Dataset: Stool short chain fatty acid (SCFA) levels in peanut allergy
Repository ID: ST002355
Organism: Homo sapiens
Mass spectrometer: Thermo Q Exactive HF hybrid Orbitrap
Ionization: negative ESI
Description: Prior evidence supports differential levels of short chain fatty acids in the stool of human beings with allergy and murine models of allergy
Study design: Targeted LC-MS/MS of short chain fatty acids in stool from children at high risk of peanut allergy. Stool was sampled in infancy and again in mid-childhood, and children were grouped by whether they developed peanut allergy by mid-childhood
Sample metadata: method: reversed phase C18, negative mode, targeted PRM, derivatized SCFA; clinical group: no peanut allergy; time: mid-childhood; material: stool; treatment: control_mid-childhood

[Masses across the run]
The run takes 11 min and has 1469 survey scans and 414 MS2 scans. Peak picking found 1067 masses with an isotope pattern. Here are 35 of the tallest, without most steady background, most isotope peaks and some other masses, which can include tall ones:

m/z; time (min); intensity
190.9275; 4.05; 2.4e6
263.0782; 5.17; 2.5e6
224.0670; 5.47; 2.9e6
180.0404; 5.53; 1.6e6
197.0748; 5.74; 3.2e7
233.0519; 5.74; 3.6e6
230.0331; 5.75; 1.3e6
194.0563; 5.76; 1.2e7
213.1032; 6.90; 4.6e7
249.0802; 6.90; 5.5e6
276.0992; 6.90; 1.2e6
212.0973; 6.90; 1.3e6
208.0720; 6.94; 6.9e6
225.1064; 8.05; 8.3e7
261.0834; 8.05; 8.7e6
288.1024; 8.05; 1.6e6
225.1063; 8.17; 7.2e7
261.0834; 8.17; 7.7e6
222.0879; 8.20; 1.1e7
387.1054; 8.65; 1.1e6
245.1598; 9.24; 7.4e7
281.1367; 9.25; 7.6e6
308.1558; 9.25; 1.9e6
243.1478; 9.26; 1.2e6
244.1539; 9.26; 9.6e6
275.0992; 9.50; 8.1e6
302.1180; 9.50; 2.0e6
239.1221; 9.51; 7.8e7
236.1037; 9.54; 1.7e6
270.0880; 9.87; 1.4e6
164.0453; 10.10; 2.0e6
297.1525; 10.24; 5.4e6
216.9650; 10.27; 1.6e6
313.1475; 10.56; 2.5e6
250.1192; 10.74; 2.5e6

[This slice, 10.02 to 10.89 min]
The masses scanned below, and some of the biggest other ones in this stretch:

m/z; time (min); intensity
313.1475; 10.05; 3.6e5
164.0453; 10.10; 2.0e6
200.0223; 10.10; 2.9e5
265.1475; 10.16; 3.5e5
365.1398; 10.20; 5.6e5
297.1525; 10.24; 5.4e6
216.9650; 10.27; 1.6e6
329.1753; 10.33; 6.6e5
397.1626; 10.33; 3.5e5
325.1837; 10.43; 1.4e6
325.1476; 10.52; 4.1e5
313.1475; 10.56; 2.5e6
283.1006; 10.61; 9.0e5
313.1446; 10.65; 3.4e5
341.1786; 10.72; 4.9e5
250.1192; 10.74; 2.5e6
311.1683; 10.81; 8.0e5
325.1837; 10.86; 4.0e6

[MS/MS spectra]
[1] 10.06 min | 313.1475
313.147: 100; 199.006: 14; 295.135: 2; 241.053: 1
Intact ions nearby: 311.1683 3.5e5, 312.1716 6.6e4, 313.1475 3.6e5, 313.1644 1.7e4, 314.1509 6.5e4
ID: Ion C16H25O4S-, likely [M-H]- of C16H26O4S; structure open. Confidence 0.96.
Annotated peaks: m/z 313.147 C16H25O4S- precursor; m/z 295.135 C16H23O3S- loss of H2O; m/z 241.053 C11H13O4S- loss of C5H12; m/z 199.006 C8H7O4S-

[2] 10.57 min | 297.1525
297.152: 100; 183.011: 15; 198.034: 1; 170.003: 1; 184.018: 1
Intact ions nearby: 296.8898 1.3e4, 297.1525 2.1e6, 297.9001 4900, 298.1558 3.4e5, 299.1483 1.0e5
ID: Ion C16H25O3S-, likely [M-H]- of C16H26O3S; structure open. Confidence 1.00. Class: Benzene and substituted derivatives.
Annotated peaks: m/z 297.152 C16H25O3S- precursor; m/z 183.011 C8H7O3S-
Chance of each structure for C16H26O3S [M-H]-: 4-decan-3-ylbenzenesulfonic acid, CCCCCCCC(CC)c1ccc(S(=O)(=O)O)cc1, p=19%; 4-decan-2-ylbenzenesulfonic acid, CCCCCCCCC(C)c1ccc(S(=O)(=O)O)cc1, p=7%; 4-decylbenzenesulfonic acid, CCCCCCCCCCc1ccc(S(=O)(=O)O)cc1, p=5%; 4-decan-5-ylbenzenesulfonic acid, CCCCCC(CCCC)c1ccc(S(=O)(=O)O)cc1, p=4%; C10-LAS, CCCCCCC(CCC)c1ccc(S(=O)(=O)O)cc1, p=4%; not listed, p=61%

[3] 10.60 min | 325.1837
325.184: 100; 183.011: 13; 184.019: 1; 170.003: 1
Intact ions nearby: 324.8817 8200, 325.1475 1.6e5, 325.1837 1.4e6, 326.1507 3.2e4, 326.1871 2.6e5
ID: Ion C18H29O3S-, likely [M-H]- of C18H30O3S; structure open. Confidence 0.99.
Annotated peaks: m/z 325.184 C18H29O3S- precursor; m/z 183.011 C8H7O3S-
Chance of each structure for C18H30O3S [M-H]-: 4-dodecan-6-ylbenzenesulfonic acid, CCCCCCC(CCCCC)c1ccc(S(=O)(=O)O)cc1, p=24%; 4-dodecan-3-ylbenzenesulfonic acid, CCCCCCCCCC(CC)c1ccc(S(=O)(=O)O)cc1, p=13%; 4-dodecan-5-ylbenzenesulfonic acid, CCCCCCCC(CCCC)c1ccc(S(=O)(=O)O)cc1, p=11%; Dodecylbenzenesulfonic acid, CCCCCCCCCCCCc1ccc(S(=O)(=O)O)cc1, p=5%; 4-dodecan-4-ylbenzenesulfonic acid, CCCCCCCCC(CCC)c1ccc(S(=O)(=O)O)cc1, p=4%; not listed, p=43%

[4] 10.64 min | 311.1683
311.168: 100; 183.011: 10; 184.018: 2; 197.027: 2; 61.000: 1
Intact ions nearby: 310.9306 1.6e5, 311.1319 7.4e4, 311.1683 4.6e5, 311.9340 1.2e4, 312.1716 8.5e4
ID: Ion C17H27O3S-, likely [M-H]- of C17H28O3S; structure open. Confidence 0.99.
Annotated peaks: m/z 311.168 C17H27O3S- precursor; m/z 197.027 C9H9O3S-; m/z 183.011 C8H7O3S-
Chance of each structure for C17H28O3S [M-H]-: 4-undecan-3-ylbenzenesulfonic acid, CCCCCCCCC(CC)c1ccc(S(=O)(=O)O)cc1, p=13%; 4-undecan-6-ylbenzenesulfonic acid, CCCCCC(CCCCC)c1ccc(S(=O)(=O)O)cc1, p=11%; C11-LAS, CCCCCCC(CCCC)c1ccc(S(=O)(=O)O)cc1, p=7%; 4-undecan-2-ylbenzenesulfonic acid, CCCCCCCCCC(C)c1ccc(S(=O)(=O)O)cc1, p=7%; not listed, p=62%

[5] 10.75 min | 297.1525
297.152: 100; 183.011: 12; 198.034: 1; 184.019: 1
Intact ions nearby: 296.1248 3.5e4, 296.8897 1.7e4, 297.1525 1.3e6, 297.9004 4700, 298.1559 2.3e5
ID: Ion C16H25O3S-, likely [M-H]- of C16H26O3S; structure open. Confidence 1.00.
Annotated peaks: m/z 297.152 C16H25O3S- precursor; m/z 183.011 C8H7O3S-
Chance of each structure for C16H26O3S [M-H]-: 4-decan-3-ylbenzenesulfonic acid, CCCCCCCC(CC)c1ccc(S(=O)(=O)O)cc1, p=19%; 4-decan-2-ylbenzenesulfonic acid, CCCCCCCCC(C)c1ccc(S(=O)(=O)O)cc1, p=7%; 4-decylbenzenesulfonic acid, CCCCCCCCCCc1ccc(S(=O)(=O)O)cc1, p=5%; 4-decan-5-ylbenzenesulfonic acid, CCCCCC(CCCC)c1ccc(S(=O)(=O)O)cc1, p=4%; C10-LAS, CCCCCCC(CCC)c1ccc(S(=O)(=O)O)cc1, p=4%; not listed, p=61%

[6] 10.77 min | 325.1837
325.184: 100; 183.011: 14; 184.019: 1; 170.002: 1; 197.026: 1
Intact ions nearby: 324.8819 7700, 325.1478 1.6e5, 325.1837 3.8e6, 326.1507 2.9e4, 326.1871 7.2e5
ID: Ion C18H29O3S-, likely [M-H]- of C18H30O3S; structure open. Confidence 1.00.
Annotated peaks: m/z 325.184 C18H29O3S- precursor; m/z 197.026 C9H9O3S-; m/z 183.011 C8H7O3S-
Chance of each structure for C18H30O3S [M-H]-: 4-dodecan-3-ylbenzenesulfonic acid, CCCCCCCCCC(CC)c1ccc(S(=O)(=O)O)cc1, p=17%; 4-dodecan-6-ylbenzenesulfonic acid, CCCCCCC(CCCCC)c1ccc(S(=O)(=O)O)cc1, p=12%; 4-dodecan-2-ylbenzenesulfonic acid, CCCCCCCCCCC(C)c1ccc(S(=O)(=O)O)cc1, p=6%; Dodecylbenzenesulfonic acid, CCCCCCCCCCCCc1ccc(S(=O)(=O)O)cc1, p=5%; not listed, p=60%

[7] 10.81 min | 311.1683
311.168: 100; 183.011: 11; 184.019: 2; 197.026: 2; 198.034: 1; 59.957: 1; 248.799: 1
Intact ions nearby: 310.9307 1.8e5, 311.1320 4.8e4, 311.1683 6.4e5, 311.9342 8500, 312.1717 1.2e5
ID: Ion C17H27O3S-, likely [M-H]- of C17H28O3S; structure open. Confidence 0.98.
Annotated peaks: m/z 311.168 C17H27O3S- precursor; m/z 197.026 C9H9O3S-; m/z 184.019 C8H8O3S-•; m/z 183.011 C8H7O3S-
Chance of each structure for C17H28O3S [M-H]-: 4-undecan-3-ylbenzenesulfonic acid, CCCCCCCCC(CC)c1ccc(S(=O)(=O)O)cc1, p=13%; 4-undecan-6-ylbenzenesulfonic acid, CCCCCC(CCCCC)c1ccc(S(=O)(=O)O)cc1, p=11%; C11-LAS, CCCCCCC(CCCC)c1ccc(S(=O)(=O)O)cc1, p=7%; 4-undecan-2-ylbenzenesulfonic acid, CCCCCCCCCC(C)c1ccc(S(=O)(=O)O)cc1, p=7%; not listed, p=62%

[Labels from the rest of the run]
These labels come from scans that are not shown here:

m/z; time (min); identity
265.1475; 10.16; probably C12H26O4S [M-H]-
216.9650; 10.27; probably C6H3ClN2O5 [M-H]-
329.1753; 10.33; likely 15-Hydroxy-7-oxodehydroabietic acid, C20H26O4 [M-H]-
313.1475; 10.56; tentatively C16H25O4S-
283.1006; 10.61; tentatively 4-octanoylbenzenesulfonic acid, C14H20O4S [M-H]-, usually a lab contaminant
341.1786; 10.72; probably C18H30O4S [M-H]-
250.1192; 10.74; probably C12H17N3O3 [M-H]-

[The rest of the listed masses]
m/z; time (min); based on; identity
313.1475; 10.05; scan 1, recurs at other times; probably C16H26O4S [M-H]- (perhaps background, or a peak's tail)
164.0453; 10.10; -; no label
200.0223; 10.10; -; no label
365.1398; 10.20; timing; probably [M-H+HCOONa]- of the molecule that gives 297.1525 (C16H26O3S)
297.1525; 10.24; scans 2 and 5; probably C16H26O3S [M-H]-
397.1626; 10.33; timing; probably [M-H+HCOONa]- of the molecule that gives 329.1753 (likely 15-Hydroxy-7-oxodehydroabietic acid)
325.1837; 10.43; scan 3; probably C18H30O3S [M-H]-
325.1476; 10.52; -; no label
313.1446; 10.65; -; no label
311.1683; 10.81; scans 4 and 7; probably C17H28O3S [M-H]-
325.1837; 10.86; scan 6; probably C18H30O3S [M-H]-

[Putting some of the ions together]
- At 10.24 min, 2 masses probably come from one molecule, C16H26O3S: 297.1525 [M-H]- and 365.1398 [M-H+HCOONa]-.
- At 10.33 min, 2 masses probably come from one molecule, likely 15-Hydroxy-7-oxodehydroabietic acid (C20H26O4): 329.1753 [M-H]- and 397.1626 [M-H+HCOONa]-.